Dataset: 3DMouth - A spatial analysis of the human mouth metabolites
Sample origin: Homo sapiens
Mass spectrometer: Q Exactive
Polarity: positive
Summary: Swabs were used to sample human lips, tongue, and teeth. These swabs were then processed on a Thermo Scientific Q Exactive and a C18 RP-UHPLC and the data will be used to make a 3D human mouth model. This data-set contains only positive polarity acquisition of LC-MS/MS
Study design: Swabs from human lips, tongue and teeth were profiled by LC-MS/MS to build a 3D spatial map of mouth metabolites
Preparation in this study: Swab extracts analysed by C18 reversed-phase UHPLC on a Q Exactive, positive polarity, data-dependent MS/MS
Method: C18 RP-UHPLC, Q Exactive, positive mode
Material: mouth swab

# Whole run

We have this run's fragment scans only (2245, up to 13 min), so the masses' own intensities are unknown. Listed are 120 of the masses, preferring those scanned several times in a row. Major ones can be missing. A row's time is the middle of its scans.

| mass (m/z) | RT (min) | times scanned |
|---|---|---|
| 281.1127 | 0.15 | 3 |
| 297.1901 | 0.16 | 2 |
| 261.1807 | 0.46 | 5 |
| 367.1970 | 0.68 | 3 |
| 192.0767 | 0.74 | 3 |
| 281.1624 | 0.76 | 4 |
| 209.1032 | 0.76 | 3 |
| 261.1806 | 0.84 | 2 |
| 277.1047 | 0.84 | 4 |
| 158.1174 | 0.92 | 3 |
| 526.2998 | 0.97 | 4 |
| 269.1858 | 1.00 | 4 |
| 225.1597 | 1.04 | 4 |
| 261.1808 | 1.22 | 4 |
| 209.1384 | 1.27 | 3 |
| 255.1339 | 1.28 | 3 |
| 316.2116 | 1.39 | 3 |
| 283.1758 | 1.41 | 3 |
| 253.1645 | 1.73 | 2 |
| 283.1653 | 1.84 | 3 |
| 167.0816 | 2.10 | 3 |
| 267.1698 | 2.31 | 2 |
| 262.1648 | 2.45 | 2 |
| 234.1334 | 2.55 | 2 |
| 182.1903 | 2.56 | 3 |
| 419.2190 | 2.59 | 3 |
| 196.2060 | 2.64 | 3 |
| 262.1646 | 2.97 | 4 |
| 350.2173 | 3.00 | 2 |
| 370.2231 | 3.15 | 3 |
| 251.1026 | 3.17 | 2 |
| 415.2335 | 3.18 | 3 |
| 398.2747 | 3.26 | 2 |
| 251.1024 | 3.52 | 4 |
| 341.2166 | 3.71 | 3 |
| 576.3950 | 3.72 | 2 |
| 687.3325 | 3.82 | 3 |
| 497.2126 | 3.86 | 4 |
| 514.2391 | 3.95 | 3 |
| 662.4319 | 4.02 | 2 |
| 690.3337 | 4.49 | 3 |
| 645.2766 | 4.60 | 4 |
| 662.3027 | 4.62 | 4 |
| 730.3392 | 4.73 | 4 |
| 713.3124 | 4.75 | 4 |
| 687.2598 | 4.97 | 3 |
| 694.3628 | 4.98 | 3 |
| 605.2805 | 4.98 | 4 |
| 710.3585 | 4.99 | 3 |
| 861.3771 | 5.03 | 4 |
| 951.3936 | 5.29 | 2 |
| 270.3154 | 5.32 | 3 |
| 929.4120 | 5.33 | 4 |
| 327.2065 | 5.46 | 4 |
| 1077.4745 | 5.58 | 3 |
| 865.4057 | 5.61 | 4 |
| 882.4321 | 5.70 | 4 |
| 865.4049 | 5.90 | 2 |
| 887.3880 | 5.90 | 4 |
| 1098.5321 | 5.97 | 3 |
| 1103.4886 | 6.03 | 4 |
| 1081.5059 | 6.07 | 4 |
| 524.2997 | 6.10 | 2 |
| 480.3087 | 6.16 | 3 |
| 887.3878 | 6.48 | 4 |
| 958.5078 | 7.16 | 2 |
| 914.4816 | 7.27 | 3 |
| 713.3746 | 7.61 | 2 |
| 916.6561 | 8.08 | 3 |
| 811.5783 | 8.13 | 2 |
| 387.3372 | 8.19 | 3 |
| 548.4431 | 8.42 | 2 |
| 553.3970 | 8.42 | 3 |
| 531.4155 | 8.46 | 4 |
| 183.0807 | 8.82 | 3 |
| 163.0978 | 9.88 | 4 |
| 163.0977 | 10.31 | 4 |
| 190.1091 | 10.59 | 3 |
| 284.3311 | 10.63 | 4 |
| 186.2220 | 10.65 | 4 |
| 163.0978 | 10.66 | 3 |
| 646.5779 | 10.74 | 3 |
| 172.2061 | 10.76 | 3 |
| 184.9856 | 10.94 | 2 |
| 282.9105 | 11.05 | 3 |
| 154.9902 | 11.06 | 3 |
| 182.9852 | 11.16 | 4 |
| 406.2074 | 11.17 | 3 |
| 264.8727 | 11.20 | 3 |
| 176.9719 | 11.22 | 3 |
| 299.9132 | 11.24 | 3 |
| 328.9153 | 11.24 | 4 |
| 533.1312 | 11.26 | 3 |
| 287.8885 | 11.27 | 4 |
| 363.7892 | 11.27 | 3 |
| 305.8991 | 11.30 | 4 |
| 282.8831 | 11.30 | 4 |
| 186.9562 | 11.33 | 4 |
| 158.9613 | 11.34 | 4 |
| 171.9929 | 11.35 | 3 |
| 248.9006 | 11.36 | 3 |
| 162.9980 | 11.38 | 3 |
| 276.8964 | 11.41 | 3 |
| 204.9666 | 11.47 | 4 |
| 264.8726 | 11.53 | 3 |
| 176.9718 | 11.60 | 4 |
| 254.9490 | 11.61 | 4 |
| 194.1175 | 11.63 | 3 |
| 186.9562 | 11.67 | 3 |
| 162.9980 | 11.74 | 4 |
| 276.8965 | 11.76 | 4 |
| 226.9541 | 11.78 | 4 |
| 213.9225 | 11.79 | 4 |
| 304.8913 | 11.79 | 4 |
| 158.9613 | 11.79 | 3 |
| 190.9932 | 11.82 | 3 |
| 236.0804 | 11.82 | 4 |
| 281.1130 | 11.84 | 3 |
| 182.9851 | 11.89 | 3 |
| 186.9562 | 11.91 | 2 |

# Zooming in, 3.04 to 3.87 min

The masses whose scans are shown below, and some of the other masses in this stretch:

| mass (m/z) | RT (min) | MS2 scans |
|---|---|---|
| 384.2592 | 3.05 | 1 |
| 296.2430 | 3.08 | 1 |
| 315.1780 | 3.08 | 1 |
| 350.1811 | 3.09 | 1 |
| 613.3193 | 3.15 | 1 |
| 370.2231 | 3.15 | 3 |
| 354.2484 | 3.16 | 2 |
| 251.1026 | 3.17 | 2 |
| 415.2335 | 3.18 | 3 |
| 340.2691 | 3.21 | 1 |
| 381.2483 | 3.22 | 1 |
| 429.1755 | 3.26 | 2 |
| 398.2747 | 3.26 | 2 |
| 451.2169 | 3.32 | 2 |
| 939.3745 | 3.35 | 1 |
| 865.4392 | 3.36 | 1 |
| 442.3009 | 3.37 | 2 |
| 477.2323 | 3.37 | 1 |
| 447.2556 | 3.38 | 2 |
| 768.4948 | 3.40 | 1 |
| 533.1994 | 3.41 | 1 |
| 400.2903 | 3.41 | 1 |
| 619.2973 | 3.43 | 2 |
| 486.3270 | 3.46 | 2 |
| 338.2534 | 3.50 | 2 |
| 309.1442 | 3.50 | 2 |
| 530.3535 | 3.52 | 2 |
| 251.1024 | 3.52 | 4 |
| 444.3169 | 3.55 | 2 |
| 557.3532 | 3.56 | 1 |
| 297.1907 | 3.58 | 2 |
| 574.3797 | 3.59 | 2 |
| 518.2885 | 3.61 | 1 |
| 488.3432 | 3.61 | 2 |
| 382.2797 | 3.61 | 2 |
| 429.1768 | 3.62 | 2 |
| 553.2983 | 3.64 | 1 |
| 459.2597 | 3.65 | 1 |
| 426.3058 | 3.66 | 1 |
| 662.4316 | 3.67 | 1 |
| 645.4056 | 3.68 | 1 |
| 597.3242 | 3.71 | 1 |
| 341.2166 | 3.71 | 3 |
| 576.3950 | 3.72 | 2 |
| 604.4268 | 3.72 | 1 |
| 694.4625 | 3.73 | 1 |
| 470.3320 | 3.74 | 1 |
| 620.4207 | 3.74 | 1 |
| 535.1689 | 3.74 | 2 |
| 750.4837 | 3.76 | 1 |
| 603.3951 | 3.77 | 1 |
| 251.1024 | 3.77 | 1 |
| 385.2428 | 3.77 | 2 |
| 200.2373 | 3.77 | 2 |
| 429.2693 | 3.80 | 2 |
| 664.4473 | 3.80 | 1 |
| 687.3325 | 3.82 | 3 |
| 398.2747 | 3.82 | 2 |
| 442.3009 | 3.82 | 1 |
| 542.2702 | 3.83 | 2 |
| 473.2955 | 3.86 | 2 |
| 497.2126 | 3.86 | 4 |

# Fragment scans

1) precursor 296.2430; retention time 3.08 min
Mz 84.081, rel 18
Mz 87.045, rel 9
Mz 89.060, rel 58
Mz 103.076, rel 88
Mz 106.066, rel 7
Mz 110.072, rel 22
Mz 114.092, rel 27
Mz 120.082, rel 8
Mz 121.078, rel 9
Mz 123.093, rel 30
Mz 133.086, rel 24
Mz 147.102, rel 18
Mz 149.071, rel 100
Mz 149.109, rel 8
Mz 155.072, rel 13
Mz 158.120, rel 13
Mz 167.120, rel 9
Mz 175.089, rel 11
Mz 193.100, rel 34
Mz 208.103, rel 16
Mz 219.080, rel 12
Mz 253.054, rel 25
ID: Ion formula probably C14H34NO5+.

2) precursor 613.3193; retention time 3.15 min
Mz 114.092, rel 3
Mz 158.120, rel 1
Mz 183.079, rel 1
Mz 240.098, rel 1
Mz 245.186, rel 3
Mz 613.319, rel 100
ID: Ion formula probably C26H54KO13+. This ion alone may not settle the call.

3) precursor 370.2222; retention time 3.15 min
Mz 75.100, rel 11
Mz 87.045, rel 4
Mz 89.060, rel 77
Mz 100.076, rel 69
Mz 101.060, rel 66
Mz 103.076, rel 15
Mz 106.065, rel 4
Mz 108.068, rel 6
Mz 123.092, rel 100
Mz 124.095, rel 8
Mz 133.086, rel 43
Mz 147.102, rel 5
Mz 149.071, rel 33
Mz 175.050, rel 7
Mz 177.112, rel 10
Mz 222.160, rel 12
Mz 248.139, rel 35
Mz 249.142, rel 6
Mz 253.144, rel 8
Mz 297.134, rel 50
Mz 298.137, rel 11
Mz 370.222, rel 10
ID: Likely formula C20H27N5O2 ([M+H]+, ion C20H28N5O2+).
Fragment ions:
  370.222 C20H28N5O2+ (precursor)
  297.134 C16H17N4O2+
  253.144 C15H17N4+
  248.139 C13H18N3O2+
  222.160 C12H20N3O+
  175.050 C9H7N2O2+
  149.071 C8H9N2O+
  123.092 C7H11N2+
  106.065 C7H8N+
  103.076 C5H11O2+
  101.060 C5H9O2+
  100.076 C5H10NO+
  87.045 C4H7O2+

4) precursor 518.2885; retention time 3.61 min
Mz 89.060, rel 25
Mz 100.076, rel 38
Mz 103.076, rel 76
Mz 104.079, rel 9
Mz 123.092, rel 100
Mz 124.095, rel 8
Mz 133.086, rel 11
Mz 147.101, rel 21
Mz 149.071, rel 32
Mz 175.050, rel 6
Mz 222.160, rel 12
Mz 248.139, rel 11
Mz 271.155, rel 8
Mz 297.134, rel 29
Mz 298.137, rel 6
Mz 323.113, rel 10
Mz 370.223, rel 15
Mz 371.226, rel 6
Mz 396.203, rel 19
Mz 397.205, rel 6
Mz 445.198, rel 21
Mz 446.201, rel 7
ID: Fragments with one fitting formula: 123.092 C7H11N2+, 103.076 C5H11O2+, 100.076 C5H10NO+, 89.060 C4H9O2+.

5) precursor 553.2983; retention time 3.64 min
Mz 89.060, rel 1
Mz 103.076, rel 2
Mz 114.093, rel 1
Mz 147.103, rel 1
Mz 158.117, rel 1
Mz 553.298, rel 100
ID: Likely formula C24H50O11 ([M+K]+, ion C24H50KO11+). Likely class: Organooxygen compounds. This ion alone may not settle the call.
Fragment ions:
  553.298 C24H50KO11+ (precursor)
  103.076 C5H11O2+
  89.060 C4H9O2+

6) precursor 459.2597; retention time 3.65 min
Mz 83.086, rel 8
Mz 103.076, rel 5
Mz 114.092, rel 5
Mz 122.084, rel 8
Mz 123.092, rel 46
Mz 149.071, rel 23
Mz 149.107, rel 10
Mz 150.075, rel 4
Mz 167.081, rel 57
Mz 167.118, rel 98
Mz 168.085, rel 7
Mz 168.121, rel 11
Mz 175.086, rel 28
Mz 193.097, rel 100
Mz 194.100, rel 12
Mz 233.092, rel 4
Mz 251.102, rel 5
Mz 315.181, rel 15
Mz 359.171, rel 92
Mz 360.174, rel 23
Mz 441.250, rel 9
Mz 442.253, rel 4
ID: Fragments with one fitting formula: 149.107 C9H13N2+, 123.092 C7H11N2+, 114.092 C6H12NO+, 83.086 C6H11+. Formula candidates: C24H35N4O5+ 0.28.

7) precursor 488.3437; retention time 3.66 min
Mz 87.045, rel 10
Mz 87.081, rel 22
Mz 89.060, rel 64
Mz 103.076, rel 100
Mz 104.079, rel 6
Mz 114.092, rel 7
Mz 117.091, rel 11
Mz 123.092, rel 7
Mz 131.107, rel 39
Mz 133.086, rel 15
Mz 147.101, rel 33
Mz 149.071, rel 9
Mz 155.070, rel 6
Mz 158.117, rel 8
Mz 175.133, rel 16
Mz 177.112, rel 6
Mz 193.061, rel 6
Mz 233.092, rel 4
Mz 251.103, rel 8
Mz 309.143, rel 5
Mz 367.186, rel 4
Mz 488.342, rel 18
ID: Likely formula C22H46O10 ([M+NH4]+, ion C22H50NO10+). Likely class: Organooxygen compounds.
Fragment ions:
  488.342 C22H50NO10+ (precursor)
  177.112 C8H17O4+
  175.133 C9H19O3+
  158.117 C8H16NO2+
  147.101 C7H15O3+
  133.086 C6H13O3+
  131.107 C7H15O2+
  117.091 C6H13O2+
  103.076 C5H11O2+
  89.060 C4H9O2+
  87.081 C5H11O+
  87.045 C4H7O2+
Chance of each structure for C22H46O10 [M+NH4]+:
  CCCOCCOCCOCCOCCOCCOCCOCCOCCOCCOC (0.49)
  COCCOCCOCCOCCOCCOCCOCCOCCOCCOC(C)C (0.14)
  not listed (0.37)

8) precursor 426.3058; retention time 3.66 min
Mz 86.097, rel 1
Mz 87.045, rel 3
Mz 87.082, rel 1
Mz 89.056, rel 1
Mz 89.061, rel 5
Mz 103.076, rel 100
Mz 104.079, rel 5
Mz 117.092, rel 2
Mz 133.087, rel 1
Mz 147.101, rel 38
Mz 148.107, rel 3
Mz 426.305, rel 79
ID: The ion is C20H44NO8+.
Fragment ions:
  426.305 C20H44NO8+ (precursor)
  147.101 C7H15O3+
  103.076 C5H11O2+

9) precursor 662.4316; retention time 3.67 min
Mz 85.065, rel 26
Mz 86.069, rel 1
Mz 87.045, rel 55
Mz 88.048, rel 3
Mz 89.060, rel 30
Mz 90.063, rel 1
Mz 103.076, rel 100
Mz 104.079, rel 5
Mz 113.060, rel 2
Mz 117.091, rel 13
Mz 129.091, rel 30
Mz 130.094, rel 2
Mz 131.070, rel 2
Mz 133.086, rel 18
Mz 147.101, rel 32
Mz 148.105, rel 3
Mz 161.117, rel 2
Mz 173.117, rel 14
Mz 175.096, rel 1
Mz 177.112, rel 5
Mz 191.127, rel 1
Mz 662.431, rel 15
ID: Likely formula C30H60O14 ([M+NH4]+, ion C30H64NO14+). Likely class: Organooxygen compounds.
Fragment ions:
  662.431 C30H64NO14+ (precursor)
  177.112 C8H17O4+
  173.117 C9H17O3+
  147.101 C7H15O3+
  133.086 C6H13O3+
  129.091 C7H13O2+
  117.091 C6H13O2+
  103.076 C5H11O2+
  89.060 C4H9O2+
  87.045 C4H7O2+
  85.065 C5H9O+

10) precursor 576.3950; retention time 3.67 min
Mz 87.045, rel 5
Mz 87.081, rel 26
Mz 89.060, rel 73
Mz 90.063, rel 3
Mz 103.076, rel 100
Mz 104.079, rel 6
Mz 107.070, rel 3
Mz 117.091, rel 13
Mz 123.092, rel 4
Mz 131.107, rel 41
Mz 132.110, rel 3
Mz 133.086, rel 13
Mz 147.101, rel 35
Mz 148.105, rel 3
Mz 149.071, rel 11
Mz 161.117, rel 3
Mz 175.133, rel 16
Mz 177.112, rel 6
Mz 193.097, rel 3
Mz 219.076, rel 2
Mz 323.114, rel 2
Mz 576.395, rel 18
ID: Likely formula C26H54O12 ([M+NH4]+, ion C26H58NO12+). Likely class: Organooxygen compounds.
Fragment ions:
  576.395 C26H58NO12+ (precursor)
  177.112 C8H17O4+
  175.133 C9H19O3+
  147.101 C7H15O3+
  133.086 C6H13O3+
  131.107 C7H15O2+
  117.091 C6H13O2+
  103.076 C5H11O2+
  89.060 C4H9O2+
  87.081 C5H11O+
  87.045 C4H7O2+
Chance of each structure for C26H54O12 [M+NH4]+:
  COCCOCCOCCOCCOCCOCCOCCOCCOCCOCCOCCOC(C)C (0.07)
  CCCOCCOCCOCCOCCOCCOCCOCCOCCOCCOCCOCCOC (0.07)
  not listed (0.86)

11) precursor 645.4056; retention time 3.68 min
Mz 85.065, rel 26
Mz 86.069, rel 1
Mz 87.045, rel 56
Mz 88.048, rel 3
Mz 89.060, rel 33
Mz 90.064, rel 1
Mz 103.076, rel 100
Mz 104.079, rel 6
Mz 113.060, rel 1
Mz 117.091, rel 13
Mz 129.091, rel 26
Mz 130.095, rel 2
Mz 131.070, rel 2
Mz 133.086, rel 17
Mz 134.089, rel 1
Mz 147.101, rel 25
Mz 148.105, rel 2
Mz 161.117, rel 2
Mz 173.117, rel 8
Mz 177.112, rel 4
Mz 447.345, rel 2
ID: Elutes with scan 9, and the two masses fit one molecule, C30H60O14, as [M+NH4]+ there and [M+H]+ here. The ion is then C30H61O14+.
Fragment ions:
  177.112 C8H17O4+
  173.117 C9H17O3+
  147.101 C7H15O3+
  133.086 C6H13O3+
  129.091 C7H13O2+
  117.091 C6H13O2+
  103.076 C5H11O2+
  89.060 C4H9O2+
  87.045 C4H7O2+
  85.065 C5H9O+

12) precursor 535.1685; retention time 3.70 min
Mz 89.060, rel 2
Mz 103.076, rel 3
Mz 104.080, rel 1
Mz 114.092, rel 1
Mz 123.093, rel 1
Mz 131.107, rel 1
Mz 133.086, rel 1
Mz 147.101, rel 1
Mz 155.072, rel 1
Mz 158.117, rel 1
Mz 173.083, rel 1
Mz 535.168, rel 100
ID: Fragments with one fitting formula: 114.092 C6H12NO+, 103.076 C5H11O2+, 89.060 C4H9O2+.

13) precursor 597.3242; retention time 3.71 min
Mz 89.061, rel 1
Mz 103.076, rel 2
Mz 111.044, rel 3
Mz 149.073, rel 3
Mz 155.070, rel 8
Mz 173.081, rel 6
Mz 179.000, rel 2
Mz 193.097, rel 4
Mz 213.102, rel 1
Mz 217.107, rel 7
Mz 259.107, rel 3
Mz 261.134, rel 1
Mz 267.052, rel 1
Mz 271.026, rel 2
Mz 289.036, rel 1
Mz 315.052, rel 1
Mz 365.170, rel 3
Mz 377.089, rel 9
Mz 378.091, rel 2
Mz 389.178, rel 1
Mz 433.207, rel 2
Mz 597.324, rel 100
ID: Elutes with scan 10, and the two masses fit one molecule, C26H54O12, as [M+NH4]+ there and [M+K]+ here. The ion is then C26H54KO12+.

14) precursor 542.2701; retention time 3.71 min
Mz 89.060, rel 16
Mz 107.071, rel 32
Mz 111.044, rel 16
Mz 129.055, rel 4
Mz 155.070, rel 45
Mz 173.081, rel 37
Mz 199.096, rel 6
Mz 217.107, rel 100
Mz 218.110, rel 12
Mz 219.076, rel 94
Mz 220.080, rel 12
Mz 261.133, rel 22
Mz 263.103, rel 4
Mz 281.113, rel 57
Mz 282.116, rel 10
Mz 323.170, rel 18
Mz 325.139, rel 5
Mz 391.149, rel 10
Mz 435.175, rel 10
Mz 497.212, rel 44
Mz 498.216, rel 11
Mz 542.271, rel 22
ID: Neutral losses: C2H7N to 497.212. Fragments with one fitting formula: 111.044 C6H7O2+, 107.071 C4H11O3+, 89.060 C4H9O2+.

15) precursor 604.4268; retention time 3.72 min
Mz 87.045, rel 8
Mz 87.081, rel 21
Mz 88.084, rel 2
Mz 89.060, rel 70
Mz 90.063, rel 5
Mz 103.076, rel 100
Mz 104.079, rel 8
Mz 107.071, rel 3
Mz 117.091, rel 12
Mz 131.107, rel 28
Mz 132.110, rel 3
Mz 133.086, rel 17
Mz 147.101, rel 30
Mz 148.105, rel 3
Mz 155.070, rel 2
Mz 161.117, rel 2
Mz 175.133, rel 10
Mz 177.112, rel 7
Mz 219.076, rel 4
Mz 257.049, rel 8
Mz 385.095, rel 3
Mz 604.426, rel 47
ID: Likely formula C28H58O12 ([M+NH4]+, ion C28H62NO12+). Likely class: Organooxygen compounds.
Fragment ions:
  604.426 C28H62NO12+ (precursor)
  177.112 C8H17O4+
  175.133 C9H19O3+
  147.101 C7H15O3+
  133.086 C6H13O3+
  131.107 C7H15O2+
  117.091 C6H13O2+
  103.076 C5H11O2+
  89.060 C4H9O2+
  87.081 C5H11O+
  87.045 C4H7O2+

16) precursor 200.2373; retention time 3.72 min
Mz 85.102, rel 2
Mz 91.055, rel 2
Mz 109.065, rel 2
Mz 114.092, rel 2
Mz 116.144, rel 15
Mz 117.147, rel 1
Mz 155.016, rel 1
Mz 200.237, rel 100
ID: The ion is C13H30N+.
Fragment ions:
  200.237 C13H30N+ (precursor)
  116.144 C7H18N+
  85.102 C6H13+

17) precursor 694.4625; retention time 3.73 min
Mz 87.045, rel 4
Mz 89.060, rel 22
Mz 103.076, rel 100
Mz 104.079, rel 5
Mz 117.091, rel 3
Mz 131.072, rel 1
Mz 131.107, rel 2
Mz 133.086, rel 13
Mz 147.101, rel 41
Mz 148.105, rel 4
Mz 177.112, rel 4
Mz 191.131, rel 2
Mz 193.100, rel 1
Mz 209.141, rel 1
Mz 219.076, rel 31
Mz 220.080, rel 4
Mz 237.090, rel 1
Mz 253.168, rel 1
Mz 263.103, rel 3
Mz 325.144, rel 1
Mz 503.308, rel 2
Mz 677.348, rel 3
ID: Fragments with one fitting formula: 103.076 C5H11O2+, 89.060 C4H9O2+.

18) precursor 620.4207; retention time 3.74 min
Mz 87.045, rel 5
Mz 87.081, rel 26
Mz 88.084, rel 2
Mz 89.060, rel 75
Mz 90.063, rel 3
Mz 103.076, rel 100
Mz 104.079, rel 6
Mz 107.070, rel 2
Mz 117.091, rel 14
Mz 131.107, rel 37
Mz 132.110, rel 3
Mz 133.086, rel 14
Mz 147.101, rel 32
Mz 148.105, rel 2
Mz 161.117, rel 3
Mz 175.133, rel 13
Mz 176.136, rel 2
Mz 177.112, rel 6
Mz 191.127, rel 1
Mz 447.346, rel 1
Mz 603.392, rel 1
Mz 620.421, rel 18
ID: Likely formula C28H58O13 ([M+NH4]+, ion C28H62NO13+). Likely class: Organooxygen compounds.
Fragment ions:
  620.421 C28H62NO13+ (precursor)
  177.112 C8H17O4+
  175.133 C9H19O3+
  147.101 C7H15O3+
  133.086 C6H13O3+
  131.107 C7H15O2+
  117.091 C6H13O2+
  103.076 C5H11O2+
  89.060 C4H9O2+
  87.081 C5H11O+
  87.045 C4H7O2+

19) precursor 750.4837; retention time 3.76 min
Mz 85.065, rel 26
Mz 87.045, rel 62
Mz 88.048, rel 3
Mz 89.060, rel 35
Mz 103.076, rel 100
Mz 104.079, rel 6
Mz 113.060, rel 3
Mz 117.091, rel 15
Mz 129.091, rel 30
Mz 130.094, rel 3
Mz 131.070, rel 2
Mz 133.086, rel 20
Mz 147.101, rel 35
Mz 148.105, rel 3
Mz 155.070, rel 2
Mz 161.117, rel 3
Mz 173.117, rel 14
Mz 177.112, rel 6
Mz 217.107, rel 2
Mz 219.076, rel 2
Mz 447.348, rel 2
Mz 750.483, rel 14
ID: Likely formula C34H68O16 ([M+NH4]+, ion C34H72NO16+). Likely class: Organooxygen compounds.
Fragment ions:
  750.483 C34H72NO16+ (precursor)
  177.112 C8H17O4+
  173.117 C9H17O3+
  147.101 C7H15O3+
  133.086 C6H13O3+
  129.091 C7H13O2+
  117.091 C6H13O2+
  103.076 C5H11O2+
  89.060 C4H9O2+
  87.045 C4H7O2+
  85.065 C5H9O+
Chance of each structure for C34H68O16 [M+NH4]+:
  C=CCOCCOCCOCCOCCOCCOCCOCCOCCOCCOCCOCCOCCOCCOCCOCCOC (0.44)
  C=C(C)OCCOCCOCCOCCOCCOCCOCCOCCOCCOCCOCCOCCOCCOCCOCCOC (in silico) (0.03)
  C=COCCCOCCOCCOCCOCCOCCOCCOCCOCCOCCOCCOCCOCCOCCOCCOC (0.03)
  COCCOCCOCCOCCOCCOCCOCCOCCOCCOCCOCCOCCOCCOCCOC1CCCCO1 (in silico) (0.03)
  not listed (0.47)

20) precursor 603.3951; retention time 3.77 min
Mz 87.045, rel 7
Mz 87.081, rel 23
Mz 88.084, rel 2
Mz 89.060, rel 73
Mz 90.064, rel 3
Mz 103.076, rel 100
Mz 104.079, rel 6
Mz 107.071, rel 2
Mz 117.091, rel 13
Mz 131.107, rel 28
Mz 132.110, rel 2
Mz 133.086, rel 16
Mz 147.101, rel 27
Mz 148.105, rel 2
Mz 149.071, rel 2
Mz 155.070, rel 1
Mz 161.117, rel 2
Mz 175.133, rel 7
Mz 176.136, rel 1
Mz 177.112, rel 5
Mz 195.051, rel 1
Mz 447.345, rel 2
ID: Appears at about the same time as scan 18, and together they fit one molecule, C28H58O13, as [M+NH4]+ there and [M+H]+ here. That would make the ion C28H59O13+.
Fragment ions:
  177.112 C8H17O4+
  175.133 C9H19O3+
  147.101 C7H15O3+
  133.086 C6H13O3+
  131.107 C7H15O2+
  117.091 C6H13O2+
  103.076 C5H11O2+
  89.060 C4H9O2+
  87.081 C5H11O+
  87.045 C4H7O2+

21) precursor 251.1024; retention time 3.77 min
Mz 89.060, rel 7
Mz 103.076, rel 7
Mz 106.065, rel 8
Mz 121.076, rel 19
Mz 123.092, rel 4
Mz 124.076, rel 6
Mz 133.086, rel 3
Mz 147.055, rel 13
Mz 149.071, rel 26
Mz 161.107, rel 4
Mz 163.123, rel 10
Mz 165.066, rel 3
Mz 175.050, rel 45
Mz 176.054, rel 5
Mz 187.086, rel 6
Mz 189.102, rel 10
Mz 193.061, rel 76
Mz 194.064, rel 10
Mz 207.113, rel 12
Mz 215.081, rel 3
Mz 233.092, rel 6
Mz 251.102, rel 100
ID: Likely formula C12H14N2O4 ([M+H]+, ion C12H15N2O4+).
Fragment ions:
  251.102 C12H15N2O4+ (precursor)
  233.092 C12H13N2O3+
  207.113 C11H15N2O2+
  193.061 C9H9N2O3+
  189.102 C11H13N2O+
  187.086 C11H11N2O+
  175.050 C9H7N2O2+
  163.123 C10H15N2+
  161.107 C10H13N2+
  149.071 C8H9N2O+
  147.055 C8H7N2O+
  124.076 C7H10NO+
  123.092 C7H11N2+
  121.076 C7H9N2+
  106.065 C7H8N+
  103.076 C5H11O2+
  89.060 C4H9O2+

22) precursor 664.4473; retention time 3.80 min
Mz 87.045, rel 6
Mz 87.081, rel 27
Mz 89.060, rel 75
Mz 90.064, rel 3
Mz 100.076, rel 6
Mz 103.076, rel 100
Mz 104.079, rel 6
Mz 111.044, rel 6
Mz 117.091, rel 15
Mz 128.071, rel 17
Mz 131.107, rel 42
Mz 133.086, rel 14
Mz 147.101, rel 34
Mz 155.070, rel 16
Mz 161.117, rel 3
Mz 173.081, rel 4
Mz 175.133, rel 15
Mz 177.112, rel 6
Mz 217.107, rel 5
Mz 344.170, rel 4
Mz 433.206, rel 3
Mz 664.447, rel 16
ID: Likely formula C30H62O14 ([M+NH4]+, ion C30H66NO14+).
Fragment ions:
  664.447 C30H66NO14+ (precursor)
  217.107 C10H17O5+
  177.112 C8H17O4+
  175.133 C9H19O3+
  147.101 C7H15O3+
  133.086 C6H13O3+
  131.107 C7H15O2+
  117.091 C6H13O2+
  111.044 C6H7O2+
  103.076 C5H11O2+
  89.060 C4H9O2+
  87.081 C5H11O+
  87.045 C4H7O2+

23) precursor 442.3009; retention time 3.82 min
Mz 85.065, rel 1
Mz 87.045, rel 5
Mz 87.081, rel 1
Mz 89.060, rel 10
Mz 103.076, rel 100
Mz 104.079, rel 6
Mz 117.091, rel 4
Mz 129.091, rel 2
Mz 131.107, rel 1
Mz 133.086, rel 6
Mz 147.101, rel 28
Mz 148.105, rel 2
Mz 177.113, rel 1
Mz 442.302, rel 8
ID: Likely formula C20H40O9 ([M+NH4]+, ion C20H44NO9+). Likely class: Organooxygen compounds.
Fragment ions:
  442.302 C20H44NO9+ (precursor)
  147.101 C7H15O3+
  133.086 C6H13O3+
  103.076 C5H11O2+
  89.060 C4H9O2+
  87.045 C4H7O2+
Chance of each structure for C20H40O9 [M+NH4]+:
  C=CCOCCOCCOCCOCCOCCOCCOCCOCCOC (0.44)
  COCCOCCOCCOCCOCCOCCOCCC(=O)OC(C)(C)C (0.04)
  C=C(C)OCCOCCOCCOCCOCCOCCOCCOCCOC (in silico) (0.03)
  not listed (0.49)

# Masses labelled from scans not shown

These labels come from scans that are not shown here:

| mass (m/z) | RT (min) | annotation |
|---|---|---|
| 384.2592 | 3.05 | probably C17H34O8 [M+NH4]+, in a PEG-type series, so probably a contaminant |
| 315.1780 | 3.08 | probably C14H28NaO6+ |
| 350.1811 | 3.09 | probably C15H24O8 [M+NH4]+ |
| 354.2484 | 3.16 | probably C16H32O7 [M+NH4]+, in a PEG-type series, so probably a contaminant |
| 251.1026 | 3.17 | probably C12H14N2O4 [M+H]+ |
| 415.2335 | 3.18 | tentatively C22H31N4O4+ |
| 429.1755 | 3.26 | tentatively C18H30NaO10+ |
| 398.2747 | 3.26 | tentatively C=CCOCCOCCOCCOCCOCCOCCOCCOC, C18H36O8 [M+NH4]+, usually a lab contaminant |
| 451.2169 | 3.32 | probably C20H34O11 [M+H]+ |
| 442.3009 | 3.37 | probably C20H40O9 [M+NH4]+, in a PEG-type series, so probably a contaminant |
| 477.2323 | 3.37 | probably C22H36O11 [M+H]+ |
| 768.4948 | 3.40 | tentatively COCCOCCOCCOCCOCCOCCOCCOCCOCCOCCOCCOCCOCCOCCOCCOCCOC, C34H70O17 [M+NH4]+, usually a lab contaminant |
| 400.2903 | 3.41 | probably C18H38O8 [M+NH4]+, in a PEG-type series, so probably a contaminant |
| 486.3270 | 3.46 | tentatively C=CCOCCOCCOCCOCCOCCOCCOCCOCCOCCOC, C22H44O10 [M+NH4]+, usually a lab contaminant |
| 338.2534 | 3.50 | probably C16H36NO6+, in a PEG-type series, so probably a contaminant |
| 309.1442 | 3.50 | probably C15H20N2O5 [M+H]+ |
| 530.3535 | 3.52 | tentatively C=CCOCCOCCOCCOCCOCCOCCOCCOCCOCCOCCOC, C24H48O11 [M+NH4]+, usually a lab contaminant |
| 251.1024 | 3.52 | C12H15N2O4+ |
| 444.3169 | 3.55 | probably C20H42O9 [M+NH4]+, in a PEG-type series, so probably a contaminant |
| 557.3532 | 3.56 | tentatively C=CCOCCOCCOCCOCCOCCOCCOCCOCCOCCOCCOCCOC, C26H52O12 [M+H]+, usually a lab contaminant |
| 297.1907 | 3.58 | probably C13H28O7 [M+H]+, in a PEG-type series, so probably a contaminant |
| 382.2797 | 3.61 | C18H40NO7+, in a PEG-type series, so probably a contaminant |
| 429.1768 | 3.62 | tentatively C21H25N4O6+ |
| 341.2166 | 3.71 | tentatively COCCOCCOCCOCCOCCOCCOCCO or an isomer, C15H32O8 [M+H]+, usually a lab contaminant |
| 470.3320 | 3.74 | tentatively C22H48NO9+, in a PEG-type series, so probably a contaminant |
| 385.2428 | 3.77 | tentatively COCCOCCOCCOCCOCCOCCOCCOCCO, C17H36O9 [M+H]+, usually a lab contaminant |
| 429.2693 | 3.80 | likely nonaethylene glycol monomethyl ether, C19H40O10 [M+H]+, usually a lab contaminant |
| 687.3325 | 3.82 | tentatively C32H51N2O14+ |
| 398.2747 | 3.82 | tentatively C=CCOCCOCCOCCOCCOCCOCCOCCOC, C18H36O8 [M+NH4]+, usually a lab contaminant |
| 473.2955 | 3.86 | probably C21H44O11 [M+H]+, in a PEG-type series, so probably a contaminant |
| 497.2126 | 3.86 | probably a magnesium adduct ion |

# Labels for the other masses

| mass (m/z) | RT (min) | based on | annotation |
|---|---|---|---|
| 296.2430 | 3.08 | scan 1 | tentatively C14H34NO5+ |
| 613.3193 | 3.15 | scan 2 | tentatively C26H54KO13+ |
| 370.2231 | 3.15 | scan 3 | probably C20H27N5O2 [M+H]+ |
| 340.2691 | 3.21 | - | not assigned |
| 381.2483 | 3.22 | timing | probably [M+H]+ of the molecule that gives 398.2747 (tentatively C=CCOCCOCCOCCOCCOCCOCCOCCOC), usually a lab contaminant |
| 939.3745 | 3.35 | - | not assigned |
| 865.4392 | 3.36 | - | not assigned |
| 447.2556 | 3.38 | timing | probably [M+Na]+ of the molecule that gives 442.3009 (C20H40O9), in a PEG-type series, so probably a contaminant |
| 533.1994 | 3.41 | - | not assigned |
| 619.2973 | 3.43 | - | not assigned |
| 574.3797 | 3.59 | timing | probably [M+NH4]+ of the molecule that gives 557.3532 (tentatively C=CCOCCOCCOCCOCCOCCOCCOCCOCCOCCOCCOCCOC), usually a lab contaminant |
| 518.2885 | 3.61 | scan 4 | not assigned |
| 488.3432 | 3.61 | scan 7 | probably C22H46O10 [M+NH4]+, in a PEG-type series, so probably a contaminant |
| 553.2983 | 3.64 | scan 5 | probably C24H50O11 [M+K]+ |
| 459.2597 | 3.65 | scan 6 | not assigned |
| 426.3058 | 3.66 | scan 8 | C20H44NO8+, in a PEG-type series, so probably a contaminant |
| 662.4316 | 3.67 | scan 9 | probably C30H60O14 [M+NH4]+, in a PEG-type series, so probably a contaminant |
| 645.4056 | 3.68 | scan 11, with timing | probably [M+H]+ of the molecule that gives 662.4316 (C30H60O14), in a PEG-type series, so probably a contaminant |
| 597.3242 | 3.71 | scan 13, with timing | probably [M+K]+ of the molecule that gives 576.3950 (C26H54O12), in a PEG-type series, so probably a contaminant |
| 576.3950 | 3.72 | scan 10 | probably C26H54O12 [M+NH4]+, in a PEG-type series, so probably a contaminant |
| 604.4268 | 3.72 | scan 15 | probably C28H58O12 [M+NH4]+ |
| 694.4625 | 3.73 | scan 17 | not assigned |
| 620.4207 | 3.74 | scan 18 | probably C28H58O13 [M+NH4]+, in a PEG-type series, so probably a contaminant |
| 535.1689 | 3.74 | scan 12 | not assigned |
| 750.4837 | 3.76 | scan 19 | probably C34H68O16 [M+NH4]+, in a PEG-type series, so probably a contaminant |
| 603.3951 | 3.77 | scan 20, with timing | probably [M+H]+ of the molecule that gives 620.4207 (C28H58O13), in a PEG-type series, so probably a contaminant |
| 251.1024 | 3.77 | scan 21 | probably C12H14N2O4 [M+H]+ |
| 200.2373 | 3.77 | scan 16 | C13H30N+ |
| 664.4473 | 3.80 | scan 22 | probably C30H62O14 [M+NH4]+, in a PEG-type series, so probably a contaminant |
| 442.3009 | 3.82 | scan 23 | probably C20H40O9 [M+NH4]+, in a PEG-type series, so probably a contaminant |
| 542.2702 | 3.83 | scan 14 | not assigned |

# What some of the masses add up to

- At 3.26 min, 2 masses probably come from one molecule, tentatively C=CCOCCOCCOCCOCCOCCOCCOCCOC (C18H36O8), usually a lab contaminant: 398.2747 [M+NH4]+ and 381.2483 [M+H]+.
- At 3.37 min, 2 masses probably come from one molecule, C20H40O9, in a PEG-type series, so probably a contaminant: 442.3009 [M+NH4]+ and 447.2556 [M+Na]+.
- At 3.56 min, 2 masses probably come from one molecule, tentatively C=CCOCCOCCOCCOCCOCCOCCOCCOCCOCCOCCOCCOC (C26H52O12), usually a lab contaminant: 557.3532 [M+H]+ and 574.3797 [M+NH4]+.
- At 3.67 min, 2 masses probably come from one molecule, C30H60O14, in a PEG-type series, so probably a contaminant: 662.4316 [M+NH4]+ and 645.4056 [M+H]+.
- At 3.72 min, 2 masses probably come from one molecule, C26H54O12, in a PEG-type series, so probably a contaminant: 576.3950 [M+NH4]+ and 597.3242 [M+K]+.
- At 3.74 min, 2 masses probably come from one molecule, C28H58O13, in a PEG-type series, so probably a contaminant: 620.4207 [M+NH4]+ and 603.3951 [M+H]+.